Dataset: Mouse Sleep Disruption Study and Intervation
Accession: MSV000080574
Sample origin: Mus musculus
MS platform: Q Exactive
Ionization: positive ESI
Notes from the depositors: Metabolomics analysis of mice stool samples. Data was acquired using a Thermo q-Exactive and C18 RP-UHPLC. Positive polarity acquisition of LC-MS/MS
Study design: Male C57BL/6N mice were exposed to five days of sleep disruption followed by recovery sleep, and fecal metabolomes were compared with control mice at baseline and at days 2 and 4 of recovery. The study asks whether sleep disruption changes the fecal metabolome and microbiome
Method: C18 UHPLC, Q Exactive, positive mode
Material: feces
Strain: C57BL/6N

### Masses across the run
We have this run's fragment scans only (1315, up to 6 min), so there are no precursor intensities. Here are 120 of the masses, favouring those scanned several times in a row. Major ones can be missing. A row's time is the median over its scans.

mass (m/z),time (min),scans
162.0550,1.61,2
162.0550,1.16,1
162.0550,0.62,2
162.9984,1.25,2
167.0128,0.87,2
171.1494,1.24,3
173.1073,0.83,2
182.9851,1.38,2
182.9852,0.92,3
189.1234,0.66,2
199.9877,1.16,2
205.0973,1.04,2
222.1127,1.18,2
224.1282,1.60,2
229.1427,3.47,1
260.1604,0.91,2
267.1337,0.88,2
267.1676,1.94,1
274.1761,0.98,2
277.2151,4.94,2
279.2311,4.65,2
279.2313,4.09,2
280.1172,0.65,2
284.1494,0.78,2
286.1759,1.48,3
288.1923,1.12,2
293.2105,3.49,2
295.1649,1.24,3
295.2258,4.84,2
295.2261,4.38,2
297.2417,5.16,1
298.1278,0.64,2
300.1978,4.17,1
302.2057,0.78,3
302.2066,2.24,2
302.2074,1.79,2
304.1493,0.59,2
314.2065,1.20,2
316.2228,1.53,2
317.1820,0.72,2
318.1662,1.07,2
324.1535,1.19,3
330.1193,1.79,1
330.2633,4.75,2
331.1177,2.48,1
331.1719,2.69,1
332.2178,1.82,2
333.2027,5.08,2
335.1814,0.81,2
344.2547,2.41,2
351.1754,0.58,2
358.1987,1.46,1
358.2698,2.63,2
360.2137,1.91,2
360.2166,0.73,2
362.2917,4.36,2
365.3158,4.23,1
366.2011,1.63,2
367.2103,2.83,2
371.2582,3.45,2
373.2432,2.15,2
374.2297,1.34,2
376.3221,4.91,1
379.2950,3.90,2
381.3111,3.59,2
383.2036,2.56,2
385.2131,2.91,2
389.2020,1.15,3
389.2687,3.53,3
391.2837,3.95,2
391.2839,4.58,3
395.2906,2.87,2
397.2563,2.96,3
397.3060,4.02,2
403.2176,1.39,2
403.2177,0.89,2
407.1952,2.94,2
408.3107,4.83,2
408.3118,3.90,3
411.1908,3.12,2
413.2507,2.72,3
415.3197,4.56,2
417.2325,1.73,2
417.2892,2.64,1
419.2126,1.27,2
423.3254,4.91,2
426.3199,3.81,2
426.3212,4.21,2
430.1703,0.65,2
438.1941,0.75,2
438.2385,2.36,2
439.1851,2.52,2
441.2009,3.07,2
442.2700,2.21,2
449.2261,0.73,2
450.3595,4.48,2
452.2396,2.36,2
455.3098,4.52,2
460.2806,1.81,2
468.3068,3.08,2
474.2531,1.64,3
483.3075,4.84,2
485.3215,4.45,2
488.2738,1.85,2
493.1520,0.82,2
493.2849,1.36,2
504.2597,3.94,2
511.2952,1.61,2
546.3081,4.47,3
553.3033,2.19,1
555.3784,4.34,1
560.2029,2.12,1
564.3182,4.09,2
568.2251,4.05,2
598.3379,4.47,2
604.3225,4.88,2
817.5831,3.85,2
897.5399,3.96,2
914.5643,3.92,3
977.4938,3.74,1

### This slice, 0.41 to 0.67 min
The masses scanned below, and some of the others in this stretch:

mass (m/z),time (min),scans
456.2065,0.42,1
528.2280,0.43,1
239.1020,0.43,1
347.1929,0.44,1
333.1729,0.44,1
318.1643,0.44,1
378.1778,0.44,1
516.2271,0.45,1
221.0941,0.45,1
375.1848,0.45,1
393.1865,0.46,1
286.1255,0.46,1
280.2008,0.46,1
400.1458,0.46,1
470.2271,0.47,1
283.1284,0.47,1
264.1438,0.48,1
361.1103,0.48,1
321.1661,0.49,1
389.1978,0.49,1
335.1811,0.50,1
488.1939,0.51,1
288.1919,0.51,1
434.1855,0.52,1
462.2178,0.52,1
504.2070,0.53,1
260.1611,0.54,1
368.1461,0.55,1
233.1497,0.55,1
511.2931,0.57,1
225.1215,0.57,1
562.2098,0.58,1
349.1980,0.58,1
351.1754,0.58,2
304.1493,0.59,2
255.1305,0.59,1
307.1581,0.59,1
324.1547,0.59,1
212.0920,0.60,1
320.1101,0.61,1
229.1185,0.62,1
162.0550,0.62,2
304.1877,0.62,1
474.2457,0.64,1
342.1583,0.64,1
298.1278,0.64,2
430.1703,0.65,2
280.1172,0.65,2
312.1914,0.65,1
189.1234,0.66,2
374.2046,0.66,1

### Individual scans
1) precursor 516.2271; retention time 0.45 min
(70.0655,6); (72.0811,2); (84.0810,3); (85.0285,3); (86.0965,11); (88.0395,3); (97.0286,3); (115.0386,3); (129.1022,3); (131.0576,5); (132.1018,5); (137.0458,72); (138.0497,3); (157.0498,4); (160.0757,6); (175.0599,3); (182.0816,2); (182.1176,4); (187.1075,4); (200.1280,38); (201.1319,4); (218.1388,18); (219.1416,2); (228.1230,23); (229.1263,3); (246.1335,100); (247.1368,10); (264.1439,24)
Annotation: Low-mass fragments fit 86.0965 C5H12N+, 70.0655 C4H8N+.

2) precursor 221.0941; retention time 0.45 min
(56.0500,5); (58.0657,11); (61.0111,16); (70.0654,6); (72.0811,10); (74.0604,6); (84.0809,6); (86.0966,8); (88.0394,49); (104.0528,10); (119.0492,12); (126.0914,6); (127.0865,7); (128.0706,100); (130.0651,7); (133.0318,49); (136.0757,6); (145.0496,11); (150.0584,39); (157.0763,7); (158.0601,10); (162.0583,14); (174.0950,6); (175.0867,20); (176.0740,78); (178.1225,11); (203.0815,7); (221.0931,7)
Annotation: Likely formula C8H16N2O3S ([M+H]+, ion C8H17N2O3S+). Estimated probability 0.93. Likely class: Carboxylic acids and derivatives.
Fragment ions: 221.0931 = C8H17N2O3S+ precursor; 176.0740 = C7H14NO2S+ loss of CH3NO; 162.0583 = C6H12NO2S+ loss of C2H5NO; 150.0584 = C5H12NO2S+ loss of C3H5NO; 136.0757 = C8H10NO+; 133.0318 = C5H9O2S+ loss of C3H8N2O; 128.0706 = C6H10NO2+ loss of C2H7NOS; 127.0865 = C6H11N2O+ loss of C2H6O2S; 126.0914 = C7H12NO+ loss of CH5NO2S; 119.0492 = C8H7O+; 104.0528 = C4H10NS+; 88.0394 = C3H6NO2+; 86.0966 = C5H12N+; 84.0809 = C5H10N+; 74.0604 = C3H8NO+; 72.0811 = C4H10N+; 70.0654 = C4H8N+; 61.0111 = C2H5S+; 58.0657 = C3H8N+; 56.0500 = C3H6N+
Possible structures for C8H16N2O3S [M+H]+ (probability): Alanyl-methionine, CSCCC(NC(=O)C(C)N)C(=O)O (0.19); something else (0.81)

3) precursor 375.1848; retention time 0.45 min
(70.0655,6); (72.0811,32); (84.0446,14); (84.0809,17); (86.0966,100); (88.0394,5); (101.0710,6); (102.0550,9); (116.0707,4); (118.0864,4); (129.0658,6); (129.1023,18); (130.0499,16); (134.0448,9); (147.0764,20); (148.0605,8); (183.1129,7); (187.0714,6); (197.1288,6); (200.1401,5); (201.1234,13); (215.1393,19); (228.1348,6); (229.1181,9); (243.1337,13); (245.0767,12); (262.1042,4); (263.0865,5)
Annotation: Ion formula probably C15H27N4O7+. Estimated probability 0.52.
Fragment ions: 263.0865 = C9H15N2O7+; 262.1042 = C9H16N3O6+; 245.0767 = C9H13N2O6+; 243.1337 = C11H19N2O4+; 229.1181 = C10H17N2O4+; 228.1348 = C10H18N3O3+; 215.1393 = C10H19N2O3+; 201.1234 = C9H17N2O3+; 200.1401 = C9H18N3O2+; 197.1288 = C10H17N2O2+; 187.0714 = C7H11N2O4+; 183.1129 = C9H15N2O2+; 148.0605 = C5H10NO4+; 147.0764 = C5H11N2O3+; 134.0448 = C4H8NO4+; 130.0499 = C5H8NO3+; 129.1023 = C6H13N2O+; 129.0658 = C5H9N2O2+; 116.0707 = C5H10NO2+; 102.0550 = C4H8NO2+; 101.0710 = C4H9N2O+; 88.0394 = C3H6NO2+; 86.0966 = C5H12N+; 84.0809 = C5H10N+; 84.0446 = C4H6NO+; 72.0811 = C4H10N+; 70.0655 = C4H8N+

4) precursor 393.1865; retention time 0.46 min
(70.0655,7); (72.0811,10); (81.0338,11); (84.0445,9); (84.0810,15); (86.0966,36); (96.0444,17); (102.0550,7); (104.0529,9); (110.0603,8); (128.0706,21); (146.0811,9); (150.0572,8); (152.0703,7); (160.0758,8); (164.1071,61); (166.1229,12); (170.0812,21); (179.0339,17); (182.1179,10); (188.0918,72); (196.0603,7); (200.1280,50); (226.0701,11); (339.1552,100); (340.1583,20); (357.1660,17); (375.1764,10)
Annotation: Ion formula probably C16H29N2O9+. Estimated probability 0.59.
Fragment ions: 375.1764 = C16H27N2O8+ loss of H2O; 357.1660 = C16H25N2O7+ loss of 2 H2O; 339.1552 = C16H23N2O6+ loss of 3 H2O; 200.1280 = C10H18NO3+; 196.0603 = C9H10NO4+; 188.0918 = C8H14NO4+; 182.1179 = C10H16NO2+; 179.0339 = C9H7O4+; 170.0812 = C8H12NO3+; 166.1229 = C10H16NO+; 164.1071 = C10H14NO+; 160.0758 = C10H10NO+; 152.0703 = C8H10NO2+; 146.0811 = C6H12NO3+; 128.0706 = C6H10NO2+; 110.0603 = C6H8NO+; 102.0550 = C4H8NO2+; 96.0444 = C5H6NO+; 86.0966 = C5H12N+; 84.0810 = C5H10N+; 84.0445 = C4H6NO+; 81.0338 = C5H5O+; 72.0811 = C4H10N+; 70.0655 = C4H8N+
Possible structures for C16H28N2O9 [M+H]+ (probability): CCCCC(=O)NCC(O)C(O)C1OC(O)(C(=O)O)CC(O)C1NC(C)=O (0.19); CCC(C)C(=O)NCC(O)C(O)C1OC(O)(C(=O)O)CC(O)C1NC(C)=O (0.05); something else (0.76)

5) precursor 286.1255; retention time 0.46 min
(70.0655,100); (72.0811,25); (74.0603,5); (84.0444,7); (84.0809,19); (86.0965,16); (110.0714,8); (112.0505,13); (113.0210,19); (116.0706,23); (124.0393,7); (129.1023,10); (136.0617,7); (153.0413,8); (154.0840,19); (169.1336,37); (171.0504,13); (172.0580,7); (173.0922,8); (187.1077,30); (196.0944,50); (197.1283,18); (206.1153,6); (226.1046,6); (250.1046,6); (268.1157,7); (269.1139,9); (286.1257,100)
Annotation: The ion is C11H21NNaO6+. This ion alone may not settle the call. Estimated probability 0.97.
Fragment ions: 286.1257 = C11H21NNaO6+ precursor; 268.1157 = C11H19NNaO5+ loss of H2O; 226.1046 = C9H17NNaO4+ loss of C2H4O2; 206.1153 = C10H17NNaO2+ loss of CH4O4; 196.0944 = C8H15NNaO3+ loss of C3H6O3; 172.0580 = C5H11NNaO4+; 154.0840 = C6H13NNaO2+; 124.0393 = C6H6NO2+; 116.0706 = C5H10NO2+; 113.0210 = C3H6NaO3+; 86.0965 = C5H12N+; 84.0809 = C5H10N+; 84.0444 = C4H6NO+; 74.0603 = C3H8NO+; 72.0811 = C4H10N+; 70.0655 = C4H8N+

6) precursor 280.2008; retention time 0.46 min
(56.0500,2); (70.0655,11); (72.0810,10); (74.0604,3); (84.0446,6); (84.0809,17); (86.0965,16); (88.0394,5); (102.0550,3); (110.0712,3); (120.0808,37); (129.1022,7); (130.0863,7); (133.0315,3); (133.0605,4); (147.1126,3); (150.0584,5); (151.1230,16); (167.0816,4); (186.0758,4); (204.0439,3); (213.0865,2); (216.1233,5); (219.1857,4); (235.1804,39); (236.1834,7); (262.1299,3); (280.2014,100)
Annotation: Losses from the precursor: CH3NO to 235.1804. Low-mass fragments fit 151.1230 C9H15N2+, 147.1126 C6H15N2O2+, 120.0808 C8H10N+, 102.0550 C4H8NO2+, 88.0394 C3H6NO2+, 86.0965 C5H12N+, 84.0809 C5H10N+, 84.0446 C4H6NO+, 74.0604 C3H8NO+, 72.0810 C4H10N+, 70.0655 C4H8N+, 56.0500 C3H6N+. Commonly read as 120.0808 (phenylalanine immonium), 86.0965 (leucine or isoleucine immonium), 84.0809 (lysine or pipecolate immonium), though other structures fit. Formula candidates: C15H26N3O2+ 0.18.

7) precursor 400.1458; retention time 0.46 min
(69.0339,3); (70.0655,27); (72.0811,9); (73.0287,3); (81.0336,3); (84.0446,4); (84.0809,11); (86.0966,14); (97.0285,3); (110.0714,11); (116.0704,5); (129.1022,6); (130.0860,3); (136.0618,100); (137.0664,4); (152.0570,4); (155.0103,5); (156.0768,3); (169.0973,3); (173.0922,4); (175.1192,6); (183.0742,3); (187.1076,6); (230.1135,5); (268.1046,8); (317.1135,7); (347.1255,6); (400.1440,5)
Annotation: Likely formula C15H21N5O8 ([M+H]+, ion C15H22N5O8+). Estimated probability 0.95. Likely class: Purine nucleosides.
Fragment ions: 400.1440 = C15H22N5O8+ precursor; 268.1046 = C10H14N5O4+; 230.1135 = C9H16N3O4+; 187.1076 = C8H15N2O3+; 175.1192 = C6H15N4O2+; 152.0570 = C5H6N5O+; 136.0618 = C5H6N5+; 129.1022 = C6H13N2O+; 116.0704 = C5H10NO2+; 110.0714 = C5H8N3+; 86.0966 = C5H12N+; 84.0809 = C5H10N+; 72.0811 = C4H10N+; 70.0655 = C4H8N+
Possible structures for C15H21N5O8 [M+H]+ (probability): Nc1ncnc2c1ncn2C1OC(COC2OC(CO)C(O)C2O)C(O)C1O (0.15); Nc1ncnc2c1ncn2C1OC(CO)C(O)C1OC1OC(CO)C(O)C1O (0.11); Nc1ncnc2c1ncn2C1OC(CO)C(OC2OC(CO)C(O)C2O)C1O (0.04); Nc1ncnc2c1ncn2C1OC(COC2OCC(O)C(O)C2O)C(O)C1O (0.04); OCC1OC(Nc2ncnc3c2ncn3C2OC(CO)C(O)C2O)C(O)C1O (0.03); something else (0.63)

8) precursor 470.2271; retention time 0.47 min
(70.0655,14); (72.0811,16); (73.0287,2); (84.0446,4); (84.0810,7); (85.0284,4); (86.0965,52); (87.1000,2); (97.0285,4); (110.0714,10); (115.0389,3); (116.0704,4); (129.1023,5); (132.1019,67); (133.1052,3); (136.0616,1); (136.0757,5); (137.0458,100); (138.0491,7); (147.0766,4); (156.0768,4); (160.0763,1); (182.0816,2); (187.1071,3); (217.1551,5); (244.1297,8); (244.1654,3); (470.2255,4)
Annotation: Low-mass fragments fit 86.0965 C5H12N+, 84.0810 C5H10N+, 72.0811 C4H10N+, 70.0655 C4H8N+. Commonly read as 86.0965 (leucine or isoleucine immonium), though other structures fit.

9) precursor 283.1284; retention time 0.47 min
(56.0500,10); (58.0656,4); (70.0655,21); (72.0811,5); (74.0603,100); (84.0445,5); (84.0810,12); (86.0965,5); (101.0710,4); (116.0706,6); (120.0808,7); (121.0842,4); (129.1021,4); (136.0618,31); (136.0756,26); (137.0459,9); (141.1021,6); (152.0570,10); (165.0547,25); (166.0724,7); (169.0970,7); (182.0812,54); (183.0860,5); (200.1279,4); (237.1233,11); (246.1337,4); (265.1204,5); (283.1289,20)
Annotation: [M+H]+ of C13H18N2O5; probably Thr-Tyr, CC(O)C(N)C(=O)NC(Cc1ccc(O)cc1)C(=O)O or a near isomer. Estimated probability 0.74. Likely class: Carboxylic acids and derivatives.
Fragment ions: 283.1289 = C13H19N2O5+ precursor; 237.1233 = C12H17N2O3+ loss of CH2O2; 182.0812 = C9H12NO3+; 169.0970 = C8H13N2O2+; 165.0547 = C9H9O3+; 141.1021 = C7H13N2O+; 136.0756 = C8H10NO+; 120.0808 = C8H10N+; 116.0706 = C5H10NO2+; 86.0965 = C5H12N+; 84.0810 = C5H10N+; 84.0445 = C4H6NO+; 74.0603 = C3H8NO+; 72.0811 = C4H10N+; 70.0655 = C4H8N+; 56.0500 = C3H6N+

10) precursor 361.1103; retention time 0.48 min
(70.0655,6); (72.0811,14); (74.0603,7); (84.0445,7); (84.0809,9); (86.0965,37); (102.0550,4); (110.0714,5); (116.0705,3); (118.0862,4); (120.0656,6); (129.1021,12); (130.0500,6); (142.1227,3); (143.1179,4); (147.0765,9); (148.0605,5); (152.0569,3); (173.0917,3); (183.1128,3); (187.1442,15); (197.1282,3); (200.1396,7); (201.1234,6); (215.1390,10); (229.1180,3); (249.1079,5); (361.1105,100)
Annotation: Low-mass fragments fit 173.0917 C7H13N2O3+, 130.0500 C5H8NO3+, 120.0656 C4H10NO3+, 118.0862 C5H12NO2+, 116.0705 C5H10NO2+, 102.0550 C4H8NO2+, 86.0965 C5H12N+, 84.0809 C5H10N+, 84.0445 C4H6NO+, 74.0603 C3H8NO+, 72.0811 C4H10N+, 70.0655 C4H8N+. Commonly read as 86.0965 (leucine or isoleucine immonium), 84.0809 (lysine or pipecolate immonium), 84.0445 (glutamate or glutamine fragment), though other structures fit.

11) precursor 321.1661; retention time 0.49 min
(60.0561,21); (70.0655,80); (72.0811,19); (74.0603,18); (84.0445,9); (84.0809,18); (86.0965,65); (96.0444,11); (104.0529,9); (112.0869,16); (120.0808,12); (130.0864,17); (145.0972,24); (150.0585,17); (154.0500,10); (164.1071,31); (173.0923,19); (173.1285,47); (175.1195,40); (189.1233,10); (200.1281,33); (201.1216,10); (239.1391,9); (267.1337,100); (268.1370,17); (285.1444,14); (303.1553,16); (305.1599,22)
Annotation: Likely formula C13H24N2O7 ([M+H]+, ion C13H25N2O7+). A better scan would help confirm this. Estimated probability 0.82.
Fragment ions: 303.1553 = C13H23N2O6+ loss of H2O; 285.1444 = C13H21N2O5+ loss of 2 H2O; 267.1337 = C13H19N2O4+ loss of 3 H2O; 239.1391 = C12H19N2O3+; 200.1281 = C10H18NO3+; 189.1233 = C8H17N2O3+; 173.1285 = C8H17N2O2+; 173.0923 = C7H13N2O3+; 164.1071 = C10H14NO+; 154.0500 = C7H8NO3+; 145.0972 = C6H13N2O2+; 130.0864 = C6H12NO2+; 120.0808 = C8H10N+; 96.0444 = C5H6NO+; 86.0965 = C5H12N+; 84.0809 = C5H10N+; 84.0445 = C4H6NO+; 74.0603 = C3H8NO+; 72.0811 = C4H10N+; 70.0655 = C4H8N+

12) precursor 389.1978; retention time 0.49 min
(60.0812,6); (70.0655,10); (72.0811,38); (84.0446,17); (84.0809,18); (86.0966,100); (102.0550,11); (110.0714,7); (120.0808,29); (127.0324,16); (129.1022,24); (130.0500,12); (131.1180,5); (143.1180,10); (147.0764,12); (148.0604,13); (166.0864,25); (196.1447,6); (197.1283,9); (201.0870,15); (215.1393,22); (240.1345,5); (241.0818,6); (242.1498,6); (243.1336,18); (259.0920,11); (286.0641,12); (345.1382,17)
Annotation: Low-mass fragments fit 130.0500 C5H8NO3+, 120.0808 C8H10N+, 102.0550 C4H8NO2+, 86.0966 C5H12N+, 84.0809 C5H10N+, 84.0446 C4H6NO+, 72.0811 C4H10N+, 70.0655 C4H8N+, 60.0812 C3H10N+. Commonly read as 120.0808 (phenylalanine immonium), 86.0966 (leucine or isoleucine immonium), 84.0809 (lysine or pipecolate immonium), though other structures fit.

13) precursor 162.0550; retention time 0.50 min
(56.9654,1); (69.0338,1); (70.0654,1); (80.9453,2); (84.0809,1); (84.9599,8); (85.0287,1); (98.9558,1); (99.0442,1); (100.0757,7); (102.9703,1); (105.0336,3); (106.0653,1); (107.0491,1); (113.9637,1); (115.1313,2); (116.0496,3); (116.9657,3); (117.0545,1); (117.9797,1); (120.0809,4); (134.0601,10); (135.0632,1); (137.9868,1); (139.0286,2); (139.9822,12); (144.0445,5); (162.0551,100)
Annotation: Likely formula C9H7NO2 ([M+H]+, ion C9H8NO2+).

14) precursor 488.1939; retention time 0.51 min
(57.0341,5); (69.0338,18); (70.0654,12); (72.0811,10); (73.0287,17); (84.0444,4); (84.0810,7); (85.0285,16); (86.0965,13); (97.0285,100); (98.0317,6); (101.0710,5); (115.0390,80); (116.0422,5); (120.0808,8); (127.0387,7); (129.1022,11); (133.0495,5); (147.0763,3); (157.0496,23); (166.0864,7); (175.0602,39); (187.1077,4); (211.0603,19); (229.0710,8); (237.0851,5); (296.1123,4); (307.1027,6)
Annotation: Likely formula C18H30O14 ([M+NH4]+, ion C18H34NO14+). Estimated probability 0.96. Likely class: Organooxygen compounds.
Fragment ions: 307.1027 = C12H19O9+; 229.0710 = C10H13O6+; 211.0603 = C10H11O5+; 175.0602 = C7H11O5+; 166.0864 = C9H12NO2+; 157.0496 = C7H9O4+; 133.0495 = C5H9O4+; 127.0387 = C6H7O3+; 115.0390 = C5H7O3+; 97.0285 = C5H5O2+; 85.0285 = C4H5O2+; 73.0287 = C3H5O2+; 69.0338 = C4H5O+; 57.0341 = C3H5O+

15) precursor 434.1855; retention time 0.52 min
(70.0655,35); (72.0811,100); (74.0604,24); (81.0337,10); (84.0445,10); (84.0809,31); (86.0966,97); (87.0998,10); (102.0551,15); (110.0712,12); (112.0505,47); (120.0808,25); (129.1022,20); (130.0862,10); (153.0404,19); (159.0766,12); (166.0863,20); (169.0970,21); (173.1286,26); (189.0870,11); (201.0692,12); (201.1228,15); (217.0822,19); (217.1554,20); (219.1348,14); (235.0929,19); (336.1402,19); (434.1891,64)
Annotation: Ion formula probably C17H32N5O4S2+. A better scan would help confirm this. Estimated probability 0.64.
Fragment ions: 434.1891 = C17H32N5O4S2+ precursor; 336.1402 = C13H26N3O3S2+ loss of C4H6N2O; 235.0929 = C9H19N2OS2+; 219.1348 = C9H19N2O4+; 217.1554 = C10H21N2O3+; 217.0822 = C9H17N2S2+; 201.1228 = C9H17N2O3+; 189.0870 = C7H13N2O4+; 173.1286 = C8H17N2O2+; 169.0970 = C8H13N2O2+; 166.0863 = C9H12NO2+; 159.0766 = C6H11N2O3+; 130.0862 = C6H12NO2+; 129.1022 = C6H13N2O+; 120.0808 = C8H10N+; 112.0505 = C4H6N3O+; 110.0712 = C5H8N3+; 102.0551 = C4H8NO2+; 86.0966 = C5H12N+; 84.0809 = C5H10N+; 84.0445 = C4H6NO+; 81.0337 = C5H5O+; 74.0604 = C3H8NO+; 72.0811 = C4H10N+; 70.0655 = C4H8N+

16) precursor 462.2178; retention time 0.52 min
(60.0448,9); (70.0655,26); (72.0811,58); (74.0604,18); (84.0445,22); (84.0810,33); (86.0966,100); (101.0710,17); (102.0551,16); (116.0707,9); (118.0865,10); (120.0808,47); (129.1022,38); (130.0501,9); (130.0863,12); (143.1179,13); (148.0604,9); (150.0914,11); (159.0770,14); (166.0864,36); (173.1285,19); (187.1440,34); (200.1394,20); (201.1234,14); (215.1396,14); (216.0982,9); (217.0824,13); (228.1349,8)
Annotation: Ion formula probably C18H32N5O9+. Estimated probability 0.72.
Fragment ions: 228.1349 = C10H18N3O3+; 217.0824 = C8H13N2O5+; 216.0982 = C8H14N3O4+; 215.1396 = C10H19N2O3+; 201.1234 = C9H17N2O3+; 200.1394 = C9H18N3O2+; 187.1440 = C9H19N2O2+; 173.1285 = C8H17N2O2+; 166.0864 = C9H12NO2+; 159.0770 = C6H11N2O3+; 150.0914 = C9H12NO+; 148.0604 = C5H10NO4+; 143.1179 = C7H15N2O+; 130.0863 = C6H12NO2+; 130.0501 = C5H8NO3+; 129.1022 = C6H13N2O+; 120.0808 = C8H10N+; 118.0865 = C5H12NO2+; 116.0707 = C5H10NO2+; 102.0551 = C4H8NO2+; 101.0710 = C4H9N2O+; 86.0966 = C5H12N+; 84.0810 = C5H10N+; 84.0445 = C4H6NO+; 74.0604 = C3H8NO+; 72.0811 = C4H10N+; 70.0655 = C4H8N+; 60.0448 = C2H6NO+

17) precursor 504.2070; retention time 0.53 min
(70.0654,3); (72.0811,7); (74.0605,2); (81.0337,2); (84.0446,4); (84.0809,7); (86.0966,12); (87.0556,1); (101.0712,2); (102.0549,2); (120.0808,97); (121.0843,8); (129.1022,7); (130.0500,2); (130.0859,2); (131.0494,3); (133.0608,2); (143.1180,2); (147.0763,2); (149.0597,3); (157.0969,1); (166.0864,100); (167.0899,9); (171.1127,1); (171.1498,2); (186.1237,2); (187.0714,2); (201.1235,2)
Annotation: Ion formula probably C22H34NO12+. Estimated probability 0.77. Likely class: Carboxylic acids and derivatives.
Fragment ions: 166.0864 = C9H12NO2+; 120.0808 = C8H10N+; 86.0966 = C5H12N+; 84.0809 = C5H10N+; 72.0811 = C4H10N+

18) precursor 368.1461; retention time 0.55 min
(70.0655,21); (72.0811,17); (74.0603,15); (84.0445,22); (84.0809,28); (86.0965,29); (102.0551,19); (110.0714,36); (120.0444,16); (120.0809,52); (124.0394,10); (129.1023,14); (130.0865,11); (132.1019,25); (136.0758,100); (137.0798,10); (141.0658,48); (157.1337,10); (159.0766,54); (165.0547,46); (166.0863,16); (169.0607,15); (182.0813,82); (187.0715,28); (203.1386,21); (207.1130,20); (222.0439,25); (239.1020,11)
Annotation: Likely formula C16H21N3O7 ([M+H]+, ion C16H22N3O7+). Estimated probability 0.98.
Fragment ions: 239.1020 = C11H15N2O4+; 207.1130 = C11H15N2O2+; 187.0715 = C7H11N2O4+; 182.0813 = C9H12NO3+; 169.0607 = C7H9N2O3+; 166.0863 = C9H12NO2+; 165.0547 = C9H9O3+; 159.0766 = C6H11N2O3+; 157.1337 = C8H17N2O+; 141.0658 = C6H9N2O2+; 136.0758 = C8H10NO+; 132.1019 = C6H14NO2+; 130.0865 = C6H12NO2+; 129.1023 = C6H13N2O+; 124.0394 = C6H6NO2+; 120.0809 = C8H10N+; 120.0444 = C7H6NO+; 110.0714 = C5H8N3+; 102.0551 = C4H8NO2+; 86.0965 = C5H12N+; 84.0809 = C5H10N+; 84.0445 = C4H6NO+; 74.0603 = C3H8NO+; 72.0811 = C4H10N+; 70.0655 = C4H8N+

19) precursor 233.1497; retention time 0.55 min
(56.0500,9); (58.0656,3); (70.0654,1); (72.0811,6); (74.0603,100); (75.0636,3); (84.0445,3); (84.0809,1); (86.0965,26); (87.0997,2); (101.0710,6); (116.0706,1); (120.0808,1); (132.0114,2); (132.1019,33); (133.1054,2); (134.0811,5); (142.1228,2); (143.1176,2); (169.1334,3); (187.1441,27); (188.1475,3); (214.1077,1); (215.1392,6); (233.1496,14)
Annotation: Likely formula C10H20N2O4 ([M+H]+, ion C10H21N2O4+). Estimated probability 0.98. Likely class: Carboxylic acids and derivatives.
Fragment ions: 233.1496 = C10H21N2O4+ precursor; 215.1392 = C10H19N2O3+ loss of H2O; 187.1441 = C9H19N2O2+ loss of CH2O2; 134.0811 = C5H12NO3+ loss of C5H9NO; 132.1019 = C6H14NO2+; 101.0710 = C4H9N2O+; 86.0965 = C5H12N+; 74.0603 = C3H8NO+; 72.0811 = C4H10N+; 56.0500 = C3H6N+

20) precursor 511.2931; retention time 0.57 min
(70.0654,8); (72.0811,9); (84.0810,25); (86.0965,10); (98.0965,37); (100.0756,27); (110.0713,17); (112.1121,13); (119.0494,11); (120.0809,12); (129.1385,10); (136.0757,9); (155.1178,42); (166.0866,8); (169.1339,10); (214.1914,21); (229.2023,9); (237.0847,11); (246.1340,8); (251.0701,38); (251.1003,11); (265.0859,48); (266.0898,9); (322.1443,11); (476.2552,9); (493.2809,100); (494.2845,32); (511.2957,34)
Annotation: Likely formula C28H38N4O5 ([M+H]+, ion C28H39N4O5+). Estimated probability 0.92.
Fragment ions: 511.2957 = C28H39N4O5+ precursor; 493.2809 = C28H37N4O4+ loss of H2O; 476.2552 = C28H34N3O4+ loss of H2O + NH3; 322.1443 = C20H20NO3+; 265.0859 = C17H13O3+; 251.0701 = C16H11O3+; 246.1340 = C11H20NO5+; 229.2023 = C11H25N4O+; 214.1914 = C11H24N3O+; 169.1339 = C9H17N2O+; 166.0866 = C9H12NO2+; 155.1178 = C8H15N2O+; 136.0757 = C8H10NO+; 129.1385 = C7H17N2+; 120.0809 = C8H10N+; 119.0494 = C8H7O+; 112.1121 = C7H14N+; 110.0713 = C5H8N3+; 100.0756 = C5H10NO+; 98.0965 = C6H12N+; 86.0965 = C5H12N+; 84.0810 = C5H10N+; 72.0811 = C4H10N+; 70.0654 = C4H8N+

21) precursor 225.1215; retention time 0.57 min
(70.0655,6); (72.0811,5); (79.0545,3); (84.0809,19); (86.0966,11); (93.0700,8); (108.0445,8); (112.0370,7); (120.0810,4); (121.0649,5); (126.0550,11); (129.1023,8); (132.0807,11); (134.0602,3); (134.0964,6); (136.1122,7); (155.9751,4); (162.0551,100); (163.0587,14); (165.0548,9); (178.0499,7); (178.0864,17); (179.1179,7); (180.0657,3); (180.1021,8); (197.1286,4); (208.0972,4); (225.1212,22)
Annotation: Ion formula probably C9H18N2NaO3+. Much of the strong signal is not assigned to this ion.

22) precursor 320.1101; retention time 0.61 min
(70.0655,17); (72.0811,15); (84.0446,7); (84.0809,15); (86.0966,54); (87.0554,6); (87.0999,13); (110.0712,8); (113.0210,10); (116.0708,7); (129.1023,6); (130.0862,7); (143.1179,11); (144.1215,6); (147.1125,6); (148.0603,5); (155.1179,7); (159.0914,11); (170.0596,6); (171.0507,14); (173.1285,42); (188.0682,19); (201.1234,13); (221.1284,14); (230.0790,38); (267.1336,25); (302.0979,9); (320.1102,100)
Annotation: Likely formula C14H19NO6 ([M+Na]+, ion C14H19NNaO6+). Estimated probability 0.90.
Fragment ions: 320.1102 = C14H19NNaO6+ precursor; 302.0979 = C14H17NNaO5+ loss of H2O; 230.0790 = C11H13NNaO3+ loss of C3H6O3; 188.0682 = C9H11NNaO2+; 170.0596 = C11H8NO+; 148.0603 = C5H10NO4+; 130.0862 = C6H12NO2+; 116.0708 = C5H10NO2+; 113.0210 = C3H6NaO3+; 86.0966 = C5H12N+; 84.0809 = C5H10N+; 84.0446 = C4H6NO+; 72.0811 = C4H10N+; 70.0655 = C4H8N+

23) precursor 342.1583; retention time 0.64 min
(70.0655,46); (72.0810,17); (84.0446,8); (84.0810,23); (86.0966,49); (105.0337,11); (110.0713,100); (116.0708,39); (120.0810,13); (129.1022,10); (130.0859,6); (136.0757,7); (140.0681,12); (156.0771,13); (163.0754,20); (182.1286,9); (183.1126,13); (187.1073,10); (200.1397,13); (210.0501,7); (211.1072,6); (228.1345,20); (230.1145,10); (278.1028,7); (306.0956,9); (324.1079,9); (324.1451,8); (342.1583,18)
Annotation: The ion is C17H20N5O3+. Estimated probability 0.99. Likely class: Carboxylic acids and derivatives.
Fragment ions: 342.1583 = C17H20N5O3+ precursor; 324.1451 = C17H18N5O2+ loss of H2O; 278.1028 = C15H12N5O+; 211.1072 = C10H15N2O3+; 187.1073 = C8H15N2O3+; 183.1126 = C9H15N2O2+; 182.1286 = C9H16N3O+; 163.0754 = C10H11O2+; 156.0771 = C6H10N3O2+; 136.0757 = C8H10NO+; 130.0859 = C6H12NO2+; 129.1022 = C6H13N2O+; 120.0810 = C8H10N+; 116.0708 = C5H10NO2+; 110.0713 = C5H8N3+; 105.0337 = C7H5O+; 86.0966 = C5H12N+; 84.0810 = C5H10N+; 84.0446 = C4H6NO+; 72.0810 = C4H10N+; 70.0655 = C4H8N+

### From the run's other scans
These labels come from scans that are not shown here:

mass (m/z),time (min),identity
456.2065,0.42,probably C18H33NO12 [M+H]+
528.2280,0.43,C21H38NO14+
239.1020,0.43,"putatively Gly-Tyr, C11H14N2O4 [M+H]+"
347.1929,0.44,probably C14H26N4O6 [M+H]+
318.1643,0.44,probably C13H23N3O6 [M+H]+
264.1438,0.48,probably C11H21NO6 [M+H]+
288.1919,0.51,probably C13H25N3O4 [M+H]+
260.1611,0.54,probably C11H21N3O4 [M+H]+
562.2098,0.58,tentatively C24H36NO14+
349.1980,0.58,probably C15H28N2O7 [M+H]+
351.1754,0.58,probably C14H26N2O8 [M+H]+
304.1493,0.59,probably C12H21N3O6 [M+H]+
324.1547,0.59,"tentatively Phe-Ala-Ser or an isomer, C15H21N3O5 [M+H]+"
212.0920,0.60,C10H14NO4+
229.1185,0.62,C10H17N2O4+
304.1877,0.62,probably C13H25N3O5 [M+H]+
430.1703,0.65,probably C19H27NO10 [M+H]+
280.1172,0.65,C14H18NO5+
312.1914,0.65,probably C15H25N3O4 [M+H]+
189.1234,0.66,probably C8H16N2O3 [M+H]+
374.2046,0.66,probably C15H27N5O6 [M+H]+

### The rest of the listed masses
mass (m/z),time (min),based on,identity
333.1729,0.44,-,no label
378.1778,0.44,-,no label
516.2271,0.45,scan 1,no label
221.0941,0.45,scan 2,probably C8H16N2O3S [M+H]+
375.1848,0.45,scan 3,tentatively C15H27N4O7+
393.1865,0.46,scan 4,tentatively C16H29N2O9+
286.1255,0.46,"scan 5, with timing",probably [M+Na]+ of the molecule that gives 264.1438 (C11H21NO6)
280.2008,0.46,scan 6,no label
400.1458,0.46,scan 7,probably C15H21N5O8 [M+H]+
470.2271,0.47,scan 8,no label
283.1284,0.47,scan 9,"likely Thr-Tyr or an isomer, C13H18N2O5 [M+H]+"
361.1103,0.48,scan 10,no label
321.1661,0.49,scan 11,probably C13H24N2O7 [M+H]+
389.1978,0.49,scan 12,no label
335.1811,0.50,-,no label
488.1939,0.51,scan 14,probably C18H30O14 [M+NH4]+
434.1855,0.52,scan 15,tentatively C17H32N5O4S2+
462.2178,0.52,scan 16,tentatively C18H32N5O9+
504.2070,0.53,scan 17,tentatively C22H34NO12+
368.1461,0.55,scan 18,probably C16H21N3O7 [M+H]+
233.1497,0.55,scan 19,probably C10H20N2O4 [M+H]+
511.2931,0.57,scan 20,probably C28H38N4O5 [M+H]+
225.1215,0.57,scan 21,tentatively C9H18N2NaO3+ (the spectrum may be mixed)
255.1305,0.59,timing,probably [M+Na]+ of the molecule that gives 233.1497 (C10H20N2O4)
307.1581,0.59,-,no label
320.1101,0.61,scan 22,probably C14H19NO6 [M+Na]+
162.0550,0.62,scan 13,probably C9H7NO2 [M+H]+
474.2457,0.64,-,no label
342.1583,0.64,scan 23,C17H20N5O3+
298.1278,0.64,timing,probably [M+H]+ of the molecule that gives 320.1101 (C14H19NO6)

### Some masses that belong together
- At 0.48 min, 2 masses probably come from one molecule, C11H21NO6: 264.1438 [M+H]+ and 286.1255 [M+Na]+.
- At 0.55 min, 2 masses probably come from one molecule, C10H20N2O4: 233.1497 [M+H]+ and 255.1305 [M+Na]+.
- At 0.61 min, 2 masses probably come from one molecule, C14H19NO6: 320.1101 [M+Na]+ and 298.1278 [M+H]+.